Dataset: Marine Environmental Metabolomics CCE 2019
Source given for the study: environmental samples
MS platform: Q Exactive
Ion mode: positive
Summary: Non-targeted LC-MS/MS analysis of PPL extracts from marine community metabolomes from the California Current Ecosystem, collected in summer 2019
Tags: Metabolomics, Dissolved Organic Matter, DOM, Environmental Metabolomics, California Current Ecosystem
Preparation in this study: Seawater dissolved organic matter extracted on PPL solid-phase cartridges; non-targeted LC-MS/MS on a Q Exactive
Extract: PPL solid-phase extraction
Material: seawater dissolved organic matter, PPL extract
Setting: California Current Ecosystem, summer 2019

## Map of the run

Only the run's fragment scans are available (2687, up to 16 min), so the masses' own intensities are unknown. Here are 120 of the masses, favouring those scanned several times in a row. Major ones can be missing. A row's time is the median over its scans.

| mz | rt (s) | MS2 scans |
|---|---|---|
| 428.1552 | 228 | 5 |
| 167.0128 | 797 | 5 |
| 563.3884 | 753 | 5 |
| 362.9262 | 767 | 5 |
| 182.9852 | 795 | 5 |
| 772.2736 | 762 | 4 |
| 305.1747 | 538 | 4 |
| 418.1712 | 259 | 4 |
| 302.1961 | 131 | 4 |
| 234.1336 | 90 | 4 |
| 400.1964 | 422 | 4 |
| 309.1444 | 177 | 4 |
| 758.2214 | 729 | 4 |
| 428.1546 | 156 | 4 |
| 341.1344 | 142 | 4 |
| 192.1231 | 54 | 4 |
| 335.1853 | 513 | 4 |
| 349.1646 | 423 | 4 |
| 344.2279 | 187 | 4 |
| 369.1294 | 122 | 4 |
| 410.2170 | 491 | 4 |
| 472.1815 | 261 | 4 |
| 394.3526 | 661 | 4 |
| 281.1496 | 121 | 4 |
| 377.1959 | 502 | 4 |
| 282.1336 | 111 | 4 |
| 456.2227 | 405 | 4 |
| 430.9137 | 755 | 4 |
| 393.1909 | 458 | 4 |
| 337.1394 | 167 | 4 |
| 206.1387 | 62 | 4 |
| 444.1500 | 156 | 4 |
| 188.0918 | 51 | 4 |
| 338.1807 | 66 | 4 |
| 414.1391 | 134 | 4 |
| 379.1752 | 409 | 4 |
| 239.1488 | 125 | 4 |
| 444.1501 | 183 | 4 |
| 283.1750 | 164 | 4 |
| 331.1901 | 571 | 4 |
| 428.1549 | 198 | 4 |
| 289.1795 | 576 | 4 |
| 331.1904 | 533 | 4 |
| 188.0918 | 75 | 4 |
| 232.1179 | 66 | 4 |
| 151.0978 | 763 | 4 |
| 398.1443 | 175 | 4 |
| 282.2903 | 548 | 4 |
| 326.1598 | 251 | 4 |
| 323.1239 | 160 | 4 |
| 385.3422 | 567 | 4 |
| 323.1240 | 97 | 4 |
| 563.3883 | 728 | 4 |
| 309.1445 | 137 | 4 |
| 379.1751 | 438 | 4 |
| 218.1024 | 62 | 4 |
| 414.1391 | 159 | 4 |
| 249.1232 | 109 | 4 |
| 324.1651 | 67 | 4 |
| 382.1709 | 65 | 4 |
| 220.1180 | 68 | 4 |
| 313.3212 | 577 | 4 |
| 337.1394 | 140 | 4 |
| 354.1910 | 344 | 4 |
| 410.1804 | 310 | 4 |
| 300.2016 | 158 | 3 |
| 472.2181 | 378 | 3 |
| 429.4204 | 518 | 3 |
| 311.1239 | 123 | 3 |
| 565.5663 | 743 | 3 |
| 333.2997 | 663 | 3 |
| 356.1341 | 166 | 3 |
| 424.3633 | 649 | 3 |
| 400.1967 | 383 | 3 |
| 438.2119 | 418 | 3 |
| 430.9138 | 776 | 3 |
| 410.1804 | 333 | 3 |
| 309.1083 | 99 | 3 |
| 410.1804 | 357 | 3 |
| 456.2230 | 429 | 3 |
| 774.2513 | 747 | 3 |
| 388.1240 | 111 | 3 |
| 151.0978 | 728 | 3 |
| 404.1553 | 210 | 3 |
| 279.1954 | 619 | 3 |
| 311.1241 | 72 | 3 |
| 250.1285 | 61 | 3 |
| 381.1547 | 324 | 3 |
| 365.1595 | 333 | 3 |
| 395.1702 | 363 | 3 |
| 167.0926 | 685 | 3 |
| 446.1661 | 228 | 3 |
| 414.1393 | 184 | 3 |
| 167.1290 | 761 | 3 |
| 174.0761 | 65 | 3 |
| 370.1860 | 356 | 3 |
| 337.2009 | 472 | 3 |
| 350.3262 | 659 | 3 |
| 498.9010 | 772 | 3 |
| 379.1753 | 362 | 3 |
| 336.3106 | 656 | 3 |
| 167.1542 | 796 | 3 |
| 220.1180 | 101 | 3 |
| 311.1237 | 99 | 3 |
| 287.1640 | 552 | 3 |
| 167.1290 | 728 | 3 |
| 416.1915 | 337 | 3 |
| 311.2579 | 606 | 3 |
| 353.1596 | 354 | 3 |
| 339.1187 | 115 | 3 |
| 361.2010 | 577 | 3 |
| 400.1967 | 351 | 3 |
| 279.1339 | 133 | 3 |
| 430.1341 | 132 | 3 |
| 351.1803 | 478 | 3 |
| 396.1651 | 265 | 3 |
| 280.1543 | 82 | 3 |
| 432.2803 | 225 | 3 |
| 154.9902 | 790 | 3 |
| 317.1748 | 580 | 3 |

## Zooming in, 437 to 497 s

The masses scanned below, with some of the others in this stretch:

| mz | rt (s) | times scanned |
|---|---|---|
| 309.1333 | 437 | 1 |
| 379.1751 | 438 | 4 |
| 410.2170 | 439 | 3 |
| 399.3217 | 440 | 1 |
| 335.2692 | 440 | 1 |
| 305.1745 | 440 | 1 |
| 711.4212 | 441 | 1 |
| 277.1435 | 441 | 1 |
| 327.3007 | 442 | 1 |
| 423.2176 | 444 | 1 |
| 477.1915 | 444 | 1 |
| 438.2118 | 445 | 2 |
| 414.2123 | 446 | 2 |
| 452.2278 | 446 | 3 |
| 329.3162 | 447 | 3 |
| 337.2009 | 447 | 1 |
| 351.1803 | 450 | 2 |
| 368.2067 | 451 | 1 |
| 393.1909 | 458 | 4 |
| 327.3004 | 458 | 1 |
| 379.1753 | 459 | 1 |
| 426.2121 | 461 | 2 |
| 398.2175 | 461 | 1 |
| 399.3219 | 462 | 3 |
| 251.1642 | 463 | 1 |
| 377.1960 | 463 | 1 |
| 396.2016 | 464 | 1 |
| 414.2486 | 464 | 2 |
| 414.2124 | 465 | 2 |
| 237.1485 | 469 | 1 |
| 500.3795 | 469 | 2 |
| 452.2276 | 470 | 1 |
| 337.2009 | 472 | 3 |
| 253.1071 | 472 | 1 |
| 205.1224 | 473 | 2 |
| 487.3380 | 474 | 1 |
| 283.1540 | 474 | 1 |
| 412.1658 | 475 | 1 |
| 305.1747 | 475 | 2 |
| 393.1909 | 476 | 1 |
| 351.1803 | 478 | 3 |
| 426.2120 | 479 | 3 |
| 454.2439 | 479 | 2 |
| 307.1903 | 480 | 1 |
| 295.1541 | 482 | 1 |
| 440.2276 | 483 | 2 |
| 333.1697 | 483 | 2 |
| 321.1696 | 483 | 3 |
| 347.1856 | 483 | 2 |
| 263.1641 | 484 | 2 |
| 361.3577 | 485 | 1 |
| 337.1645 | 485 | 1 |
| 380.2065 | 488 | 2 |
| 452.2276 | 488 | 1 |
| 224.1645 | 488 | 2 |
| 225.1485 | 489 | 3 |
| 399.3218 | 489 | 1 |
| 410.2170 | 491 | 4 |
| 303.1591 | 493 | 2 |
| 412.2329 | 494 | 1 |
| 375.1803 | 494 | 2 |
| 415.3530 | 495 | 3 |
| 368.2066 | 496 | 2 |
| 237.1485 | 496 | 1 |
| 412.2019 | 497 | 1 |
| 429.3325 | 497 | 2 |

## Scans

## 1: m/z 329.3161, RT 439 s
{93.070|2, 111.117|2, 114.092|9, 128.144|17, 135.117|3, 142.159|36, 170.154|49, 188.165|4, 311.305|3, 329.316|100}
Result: Likely formula C19H40N2O2 ([M+H]+, ion C19H41N2O2+). (p = 0.95).
Peaks:
- 93.070 = C7H9+
- 111.117 = C8H15+
- 114.092 = C6H12NO+
- 128.144 = C8H18N+
- 135.117 = C10H15+
- 142.159 = C9H20N+
- 170.154 = C10H20NO+
- 188.165 = C10H22NO2+
- 329.316 = precursor

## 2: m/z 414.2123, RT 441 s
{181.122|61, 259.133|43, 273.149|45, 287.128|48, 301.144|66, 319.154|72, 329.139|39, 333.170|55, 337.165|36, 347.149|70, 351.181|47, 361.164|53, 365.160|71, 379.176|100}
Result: Likely formula C20H28O8 ([M+NH4]+, ion C20H32NO8+). (p = 0.98).
Peaks:
- 181.122 = C11H17O2+
- 273.149 = C17H21O3+
- 287.128 = C17H19O4+
- 301.144 = C18H21O4+
- 319.154 = C18H23O5+
- 329.139 = C19H21O5+
- 333.170 = C19H25O5+
- 337.165 = C18H25O6+
- 347.149 = C19H23O6+
- 351.181 = C19H27O6+
- 365.160 = C19H25O7+
- 379.176 = C20H27O7+

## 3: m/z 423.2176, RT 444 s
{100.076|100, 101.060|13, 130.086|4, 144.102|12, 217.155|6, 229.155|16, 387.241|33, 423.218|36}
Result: Mass differences fit HCl to 387.241. Small ions: 144.102 C7H14NO2+, 101.060 C5H9O2+, 100.076 C5H10NO+.

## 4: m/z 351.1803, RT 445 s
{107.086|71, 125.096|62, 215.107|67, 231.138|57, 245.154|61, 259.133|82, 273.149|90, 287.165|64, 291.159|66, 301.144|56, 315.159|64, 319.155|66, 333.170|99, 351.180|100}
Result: Likely formula C19H26O6 ([M+H]+, ion C19H27O6+). (p = 0.83).
Peaks:
- 107.086 = C8H11+
- 125.096 = C8H13O+
- 215.107 = C14H15O2+
- 245.154 = C16H21O2+
- 259.133 = C16H19O3+
- 273.149 = C17H21O3+
- 287.165 = C18H23O3+
- 291.159 = C17H23O4+
- 301.144 = C18H21O4+
- 315.159 = C19H23O4+
- 319.155 = C18H23O5+
- 333.170 = C19H25O5+
- 351.180 = precursor

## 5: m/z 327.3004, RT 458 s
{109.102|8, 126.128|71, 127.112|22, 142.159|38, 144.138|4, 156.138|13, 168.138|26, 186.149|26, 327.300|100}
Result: Likely formula C19H38N2O2 ([M+H]+, ion C19H39N2O2+). (p = 0.84).
Peaks:
- 109.102 = C8H13+
- 126.128 = C8H16N+
- 127.112 = C8H15O+
- 142.159 = C9H20N+
- 144.138 = C8H18NO+
- 156.138 = C9H18NO+
- 168.138 = C10H18NO+
- 186.149 = C10H20NO2+
- 327.300 = precursor

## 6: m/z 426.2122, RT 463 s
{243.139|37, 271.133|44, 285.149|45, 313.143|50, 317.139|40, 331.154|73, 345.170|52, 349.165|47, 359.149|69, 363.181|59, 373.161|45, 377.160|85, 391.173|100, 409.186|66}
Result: Likely formula C21H28O8 ([M+NH4]+, ion C21H32NO8+). (p = 0.97).
Peaks:
- 243.139 = C16H19O2+
- 285.149 = C18H21O3+
- 313.143 = C19H21O4+
- 317.139 = C18H21O5+
- 345.170 = C20H25O5+
- 349.165 = C19H25O6+
- 359.149 = C20H23O6+
- 363.181 = C20H27O6+
- 377.160 = C20H25O7+
- 409.186 = C21H29O8+

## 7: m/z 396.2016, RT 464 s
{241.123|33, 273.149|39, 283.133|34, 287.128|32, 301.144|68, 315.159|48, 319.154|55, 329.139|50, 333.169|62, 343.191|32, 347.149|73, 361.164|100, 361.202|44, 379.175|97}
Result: Likely formula C20H26O7 ([M+NH4]+, ion C20H30NO7+). (p = 0.97).
Peaks:
- 273.149 = C17H21O3+
- 283.133 = C18H19O3+
- 287.128 = C17H19O4+
- 301.144 = C18H21O4+
- 315.159 = C19H23O4+
- 319.154 = C18H23O5+
- 329.139 = C19H21O5+
- 347.149 = C19H23O6+

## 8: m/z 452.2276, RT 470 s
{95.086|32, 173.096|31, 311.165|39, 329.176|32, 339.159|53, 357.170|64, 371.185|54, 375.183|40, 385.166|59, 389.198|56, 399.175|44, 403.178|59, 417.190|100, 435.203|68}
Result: Composition C23H34NO8+; not identified further. (p = 1.00).
Peaks:
- 95.086 = C7H11+
- 173.096 = C12H13O+
- 311.165 = C20H23O3+
- 329.176 = C20H25O4+
- 339.159 = C21H23O4+
- 357.170 = C21H25O5+
- 375.183 = C21H27O6+
- 385.166 = C22H25O6+
- 389.198 = C22H29O6+
- 403.178 = C22H27O7+
- 435.203 = C23H31O8+

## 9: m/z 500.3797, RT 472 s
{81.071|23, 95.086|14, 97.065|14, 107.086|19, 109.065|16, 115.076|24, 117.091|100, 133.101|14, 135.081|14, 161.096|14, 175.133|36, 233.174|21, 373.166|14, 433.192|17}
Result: [M+NH4]+ of C24H50O9; probably PPG (8), CC(O)COC(C)COC(C)COC(C)COC(C)COC(C)COC(C)COC(C)CO or a near isomer. (p = 0.78). Class: Organooxygen compounds.
Peaks:
- 81.071 = C6H9+
- 95.086 = C7H11+
- 97.065 = C6H9O+
- 107.086 = C8H11+
- 109.065 = C7H9O+
- 115.076 = C6H11O2+
- 117.091 = C6H13O2+
- 133.101 = C10H13+
- 135.081 = C9H11O+
- 161.096 = C11H13O+
- 175.133 = C9H19O3+
Chance of each structure for C24H50O9 [M+NH4]+:
- PPG (8), CC(O)COC(C)COC(C)COC(C)COC(C)COC(C)COC(C)COC(C)CO: 21%
- not listed: 79%

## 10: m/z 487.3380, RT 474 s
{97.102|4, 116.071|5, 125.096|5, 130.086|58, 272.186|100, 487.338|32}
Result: Best ion formula, uncertain: C25H47N2O7+. (p = 0.65).
Peaks:
- 97.102 = C7H13+
- 116.071 = C5H10NO2+
- 125.096 = C8H13O+
- 130.086 = C6H12NO2+
- 272.186 = C14H26NO4+
- 487.338 = precursor

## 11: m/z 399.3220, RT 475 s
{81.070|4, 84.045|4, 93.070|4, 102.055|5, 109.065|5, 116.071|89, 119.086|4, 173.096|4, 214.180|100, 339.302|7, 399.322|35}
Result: Best ion formula, uncertain: C22H43N2O4+. (p = 0.64).
Peaks:
- 81.070 = C6H9+
- 84.045 = C4H6NO+
- 93.070 = C7H9+
- 102.055 = C4H8NO2+
- 109.065 = C7H9O+
- 116.071 = C5H10NO2+
- 119.086 = C9H11+
- 173.096 = C12H13O+
- 214.180 = C12H24NO2+
- 339.302 = C20H39N2O2+
- 399.322 = precursor

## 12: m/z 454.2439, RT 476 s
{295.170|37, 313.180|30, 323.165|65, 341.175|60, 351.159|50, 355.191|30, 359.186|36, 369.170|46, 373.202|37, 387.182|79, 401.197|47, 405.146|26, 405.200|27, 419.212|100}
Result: Likely formula C23H32O8 ([M+NH4]+, ion C23H36NO8+). (p = 0.99).
Peaks:
- 295.170 = C20H23O2+
- 313.180 = C20H25O3+
- 323.165 = C21H23O3+
- 341.175 = C21H25O4+
- 355.191 = C22H27O4+
- 359.186 = C21H27O5+
- 373.202 = C22H29O5+
- 387.182 = C22H27O6+
- 401.197 = C23H29O6+

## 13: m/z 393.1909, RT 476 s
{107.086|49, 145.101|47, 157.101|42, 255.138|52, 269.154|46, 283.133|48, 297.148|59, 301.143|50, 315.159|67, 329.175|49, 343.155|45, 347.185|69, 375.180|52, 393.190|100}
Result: Likely formula C21H28O7 ([M+H]+, ion C21H29O7+). (p = 0.76).
Peaks:
- 107.086 = C8H11+
- 145.101 = C11H13+
- 157.101 = C12H13+
- 255.138 = C17H19O2+
- 269.154 = C18H21O2+
- 315.159 = C19H23O4+
- 329.175 = C20H25O4+
- 343.155 = C20H23O5+
- 347.185 = C20H27O5+
- 375.180 = C21H27O6+
- 393.190 = precursor

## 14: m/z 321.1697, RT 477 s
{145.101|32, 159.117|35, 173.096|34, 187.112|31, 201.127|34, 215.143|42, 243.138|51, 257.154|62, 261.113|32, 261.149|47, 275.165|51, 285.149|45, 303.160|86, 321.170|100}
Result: Likely formula C18H24O5 ([M+H]+, ion C18H25O5+). (p = 0.86).
Peaks:
- 145.101 = C11H13+
- 159.117 = C12H15+
- 173.096 = C12H13O+
- 187.112 = C13H15O+
- 201.127 = C14H17O+
- 215.143 = C15H19O+
- 257.154 = C17H21O2+
- 261.113 = C15H17O4+
- 261.149 = C16H21O3+
- 275.165 = C17H23O3+
- 285.149 = C18H21O3+
- 303.160 = C18H23O4+
- 321.170 = precursor

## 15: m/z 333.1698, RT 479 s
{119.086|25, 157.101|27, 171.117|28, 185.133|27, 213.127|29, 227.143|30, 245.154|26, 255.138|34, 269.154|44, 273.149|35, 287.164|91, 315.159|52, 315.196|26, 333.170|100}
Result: Composition C19H25O5+; not identified further. (p = 1.00).
Peaks:
- 119.086 = C9H11+
- 157.101 = C12H13+
- 171.117 = C13H15+
- 185.133 = C14H17+
- 213.127 = C15H17O+
- 227.143 = C16H19O+
- 245.154 = C16H21O2+
- 269.154 = C18H21O2+
- 273.149 = C17H21O3+
- 315.159 = C19H23O4+
- 333.170 = precursor

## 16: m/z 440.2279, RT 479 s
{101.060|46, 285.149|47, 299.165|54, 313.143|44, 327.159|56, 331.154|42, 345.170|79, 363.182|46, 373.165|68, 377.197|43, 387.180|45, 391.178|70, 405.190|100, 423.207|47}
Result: Likely formula C22H30O8 ([M+NH4]+, ion C22H34NO8+). (p = 0.95).
Peaks:
- 101.060 = C5H9O2+
- 299.165 = C19H23O3+
- 313.143 = C19H21O4+
- 327.159 = C20H23O4+
- 345.170 = C20H25O5+
- 363.182 = C20H27O6+
- 373.165 = C21H25O6+
- 377.197 = C21H29O6+

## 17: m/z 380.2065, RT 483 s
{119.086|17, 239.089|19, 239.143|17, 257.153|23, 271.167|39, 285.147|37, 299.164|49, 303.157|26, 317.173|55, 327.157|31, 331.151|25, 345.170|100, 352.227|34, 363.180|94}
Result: Best ion formula, uncertain: C20H30NO6+. This ion alone may not settle the call. (p = 0.89).
Peaks:
- 119.086 = C9H11+
- 239.143 = C17H19O+
- 257.153 = C17H21O2+
- 299.164 = C19H23O3+
- 345.170 = C20H25O5+
- 363.180 = C20H27O6+

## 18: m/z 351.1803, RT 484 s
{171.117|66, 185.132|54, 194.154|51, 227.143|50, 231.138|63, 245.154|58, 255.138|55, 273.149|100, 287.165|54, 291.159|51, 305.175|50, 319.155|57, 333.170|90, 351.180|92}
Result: Likely formula C19H26O6 ([M+H]+, ion C19H27O6+). (p = 0.89).
Peaks:
- 171.117 = C13H15+
- 185.132 = C14H17+
- 227.143 = C16H19O+
- 231.138 = C15H19O2+
- 245.154 = C16H21O2+
- 255.138 = C17H19O2+
- 273.149 = C17H21O3+
- 287.165 = C18H23O3+
- 291.159 = C17H23O4+
- 305.175 = C18H25O4+
- 319.155 = C18H23O5+
- 333.170 = C19H25O5+
- 351.180 = precursor

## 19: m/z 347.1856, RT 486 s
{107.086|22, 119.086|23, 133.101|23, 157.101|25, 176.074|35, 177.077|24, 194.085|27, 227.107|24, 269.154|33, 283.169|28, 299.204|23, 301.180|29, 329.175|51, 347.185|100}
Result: Composition C20H27O5+; not identified further. (p = 0.99).
Peaks:
- 107.086 = C8H11+
- 119.086 = C9H11+
- 133.101 = C10H13+
- 157.101 = C12H13+
- 177.077 = C7H13O5+
- 227.107 = C15H15O2+
- 269.154 = C18H21O2+
- 283.169 = C19H23O2+
- 301.180 = C19H25O3+
- 329.175 = C20H25O4+
- 347.185 = precursor

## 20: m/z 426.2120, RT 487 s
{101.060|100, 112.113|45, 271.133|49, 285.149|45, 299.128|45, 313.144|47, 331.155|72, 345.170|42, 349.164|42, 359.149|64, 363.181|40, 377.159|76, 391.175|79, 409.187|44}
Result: Composition C21H32NO8+; not identified further. (p = 1.00).
Peaks:
- 101.060 = C5H9O2+
- 285.149 = C18H21O3+
- 299.128 = C18H19O4+
- 313.144 = C19H21O4+
- 331.155 = C19H23O5+
- 345.170 = C20H25O5+
- 349.164 = C19H25O6+
- 359.149 = C20H23O6+
- 363.181 = C20H27O6+
- 409.187 = C21H29O8+

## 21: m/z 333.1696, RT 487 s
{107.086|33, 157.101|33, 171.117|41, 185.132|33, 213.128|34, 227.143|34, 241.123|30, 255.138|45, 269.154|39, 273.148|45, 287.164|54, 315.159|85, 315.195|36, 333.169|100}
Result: Composition C19H25O5+; not identified further. (p = 1.00).
Peaks:
- 107.086 = C8H11+
- 157.101 = C12H13+
- 171.117 = C13H15+
- 185.132 = C14H17+
- 213.128 = C15H17O+
- 241.123 = C16H17O2+
- 255.138 = C17H19O2+
- 269.154 = C18H21O2+
- 273.148 = C17H21O3+
- 287.164 = C18H23O3+
- 315.159 = C19H23O4+
- 333.169 = precursor

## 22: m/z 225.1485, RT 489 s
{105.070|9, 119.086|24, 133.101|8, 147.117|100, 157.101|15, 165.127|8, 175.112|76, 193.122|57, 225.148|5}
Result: Composition C13H21O3+; not identified further. (p = 1.00).
Peaks:
- 105.070 = C8H9+
- 119.086 = C9H11+
- 133.101 = C10H13+
- 147.117 = C11H15+
- 157.101 = C12H13+
- 165.127 = C11H17O+
- 175.112 = C12H15O+
- 193.122 = C12H17O2+
- 225.148 = precursor

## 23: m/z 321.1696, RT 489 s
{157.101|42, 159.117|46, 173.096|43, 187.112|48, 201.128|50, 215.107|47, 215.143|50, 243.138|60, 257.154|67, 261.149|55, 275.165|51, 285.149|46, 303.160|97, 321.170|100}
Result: Likely formula C18H24O5 ([M+H]+, ion C18H25O5+). (p = 0.87).
Peaks:
- 157.101 = C12H13+
- 159.117 = C12H15+
- 173.096 = C12H13O+
- 187.112 = C13H15O+
- 201.128 = C14H17O+
- 215.107 = C14H15O2+
- 215.143 = C15H19O+
- 243.138 = C16H19O2+
- 257.154 = C17H21O2+
- 261.149 = C16H21O3+
- 275.165 = C17H23O3+
- 285.149 = C18H21O3+
- 303.160 = C18H23O4+
- 321.170 = precursor

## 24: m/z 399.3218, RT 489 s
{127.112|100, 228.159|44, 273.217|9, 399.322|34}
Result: Best ion formula, uncertain: C22H43N2O4+. (p = 0.69).
Peaks:
- 127.112 = C8H15O+
- 228.159 = C12H22NO3+
- 399.322 = precursor

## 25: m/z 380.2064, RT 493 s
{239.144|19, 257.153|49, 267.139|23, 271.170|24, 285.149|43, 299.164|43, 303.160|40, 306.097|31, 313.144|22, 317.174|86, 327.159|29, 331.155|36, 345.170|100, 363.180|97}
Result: Likely formula C20H26O6 ([M+NH4]+, ion C20H30NO6+). (p = 0.98).
Peaks:
- 239.144 = C17H19O+
- 267.139 = C18H19O2+
- 271.170 = C18H23O2+
- 285.149 = C18H21O3+
- 299.164 = C19H23O3+
- 303.160 = C18H23O4+
- 313.144 = C19H21O4+
- 327.159 = C20H23O4+
- 331.155 = C19H23O5+
- 345.170 = C20H25O5+
- 363.180 = C20H27O6+

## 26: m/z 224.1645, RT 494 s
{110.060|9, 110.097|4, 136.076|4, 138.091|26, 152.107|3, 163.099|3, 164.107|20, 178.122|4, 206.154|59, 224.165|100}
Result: Composition C13H22NO2+; not identified further. (p = 1.00).
Peaks:
- 110.060 = C6H8NO+
- 110.097 = C7H12N+
- 136.076 = C8H10NO+
- 138.091 = C8H12NO+
- 152.107 = C9H14NO+
- 164.107 = C10H14NO+
- 178.122 = C11H16NO+
- 206.154 = C13H20NO+
- 224.165 = precursor

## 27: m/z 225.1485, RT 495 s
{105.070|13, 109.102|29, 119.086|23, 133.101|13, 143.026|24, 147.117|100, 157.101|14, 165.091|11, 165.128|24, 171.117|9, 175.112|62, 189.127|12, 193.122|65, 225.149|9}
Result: Composition C13H21O3+; not identified further. (p = 1.00).
Peaks:
- 105.070 = C8H9+
- 109.102 = C8H13+
- 119.086 = C9H11+
- 133.101 = C10H13+
- 147.117 = C11H15+
- 157.101 = C12H13+
- 165.091 = C10H13O2+
- 165.128 = C11H17O+
- 171.117 = C13H15+
- 175.112 = C12H15O+
- 189.127 = C13H17O+
- 193.122 = C12H17O2+
- 225.149 = precursor

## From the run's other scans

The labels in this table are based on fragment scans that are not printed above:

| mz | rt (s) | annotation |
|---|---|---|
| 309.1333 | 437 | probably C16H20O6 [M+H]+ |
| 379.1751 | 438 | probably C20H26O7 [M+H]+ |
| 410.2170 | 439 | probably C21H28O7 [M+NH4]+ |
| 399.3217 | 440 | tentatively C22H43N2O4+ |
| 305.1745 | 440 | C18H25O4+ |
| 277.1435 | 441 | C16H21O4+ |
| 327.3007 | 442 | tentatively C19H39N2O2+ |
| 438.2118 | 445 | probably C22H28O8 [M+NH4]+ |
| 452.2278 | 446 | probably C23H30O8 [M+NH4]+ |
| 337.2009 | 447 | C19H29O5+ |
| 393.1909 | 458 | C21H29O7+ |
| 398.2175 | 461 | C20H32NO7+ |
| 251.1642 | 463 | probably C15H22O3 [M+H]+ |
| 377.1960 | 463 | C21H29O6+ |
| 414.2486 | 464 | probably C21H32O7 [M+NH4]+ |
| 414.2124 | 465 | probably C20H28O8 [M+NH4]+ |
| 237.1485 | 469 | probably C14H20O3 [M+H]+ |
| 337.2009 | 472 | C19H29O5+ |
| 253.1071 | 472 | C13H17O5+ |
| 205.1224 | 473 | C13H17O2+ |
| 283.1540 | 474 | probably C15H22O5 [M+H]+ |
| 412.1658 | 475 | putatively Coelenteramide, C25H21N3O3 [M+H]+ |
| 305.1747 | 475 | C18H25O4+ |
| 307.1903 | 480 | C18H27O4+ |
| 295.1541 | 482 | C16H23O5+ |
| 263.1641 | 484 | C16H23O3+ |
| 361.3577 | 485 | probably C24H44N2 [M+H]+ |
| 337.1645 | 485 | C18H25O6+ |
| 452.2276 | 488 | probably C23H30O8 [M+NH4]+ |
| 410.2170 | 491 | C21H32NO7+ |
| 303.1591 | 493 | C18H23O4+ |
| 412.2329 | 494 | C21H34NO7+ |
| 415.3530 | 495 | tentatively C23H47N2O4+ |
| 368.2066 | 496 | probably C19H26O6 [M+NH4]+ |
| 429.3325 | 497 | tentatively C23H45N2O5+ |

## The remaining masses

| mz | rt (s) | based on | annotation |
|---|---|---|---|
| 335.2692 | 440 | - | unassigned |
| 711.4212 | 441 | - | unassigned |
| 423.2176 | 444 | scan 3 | unassigned |
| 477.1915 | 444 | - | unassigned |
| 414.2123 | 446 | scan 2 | probably C20H28O8 [M+NH4]+ |
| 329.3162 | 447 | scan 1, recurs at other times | probably C19H40N2O2 [M+H]+ (perhaps background, or a peak's tail) |
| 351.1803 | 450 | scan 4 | probably C19H26O6 [M+H]+ |
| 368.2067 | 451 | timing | probably [M+NH4]+ of the molecule that gives 351.1803 (C19H26O6) |
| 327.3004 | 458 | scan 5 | probably C19H38N2O2 [M+H]+ |
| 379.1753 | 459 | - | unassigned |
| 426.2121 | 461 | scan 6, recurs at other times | probably C21H28O8 [M+NH4]+ (perhaps background, or a peak's tail) |
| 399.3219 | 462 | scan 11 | tentatively C22H43N2O4+ |
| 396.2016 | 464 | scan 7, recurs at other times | probably C20H26O7 [M+NH4]+ (perhaps background, or a peak's tail) |
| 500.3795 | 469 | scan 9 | likely PPG (8) or an isomer, C24H50O9 [M+NH4]+, usually a lab contaminant |
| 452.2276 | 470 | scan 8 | C23H34NO8+ |
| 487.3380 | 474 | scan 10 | tentatively C25H47N2O7+ |
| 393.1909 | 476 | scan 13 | probably C21H28O7 [M+H]+ |
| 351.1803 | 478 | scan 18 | probably C19H26O6 [M+H]+ |
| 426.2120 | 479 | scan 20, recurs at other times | C21H32NO8+ (perhaps background, or a peak's tail) |
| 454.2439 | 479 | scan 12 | probably C23H32O8 [M+NH4]+ |
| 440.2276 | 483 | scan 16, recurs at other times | probably C22H30O8 [M+NH4]+ (perhaps background, or a peak's tail) |
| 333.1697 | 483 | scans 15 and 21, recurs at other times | C19H25O5+ (perhaps background, or a peak's tail) |
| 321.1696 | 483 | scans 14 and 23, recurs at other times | probably C18H24O5 [M+H]+ (perhaps background, or a peak's tail) |
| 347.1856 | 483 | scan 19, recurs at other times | C20H27O5+ (perhaps background, or a peak's tail) |
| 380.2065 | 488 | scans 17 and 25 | probably C20H26O6 [M+NH4]+ |
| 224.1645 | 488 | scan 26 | C13H22NO2+ |
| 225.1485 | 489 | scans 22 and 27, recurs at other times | C13H21O3+ (perhaps background, or a peak's tail) |
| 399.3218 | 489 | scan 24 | tentatively C22H43N2O4+ |
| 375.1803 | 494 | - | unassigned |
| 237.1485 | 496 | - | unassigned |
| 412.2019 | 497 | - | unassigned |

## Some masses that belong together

- At 450 s, 2 masses probably come from one molecule, C19H26O6: 351.1803 [M+H]+ and 368.2067 [M+NH4]+.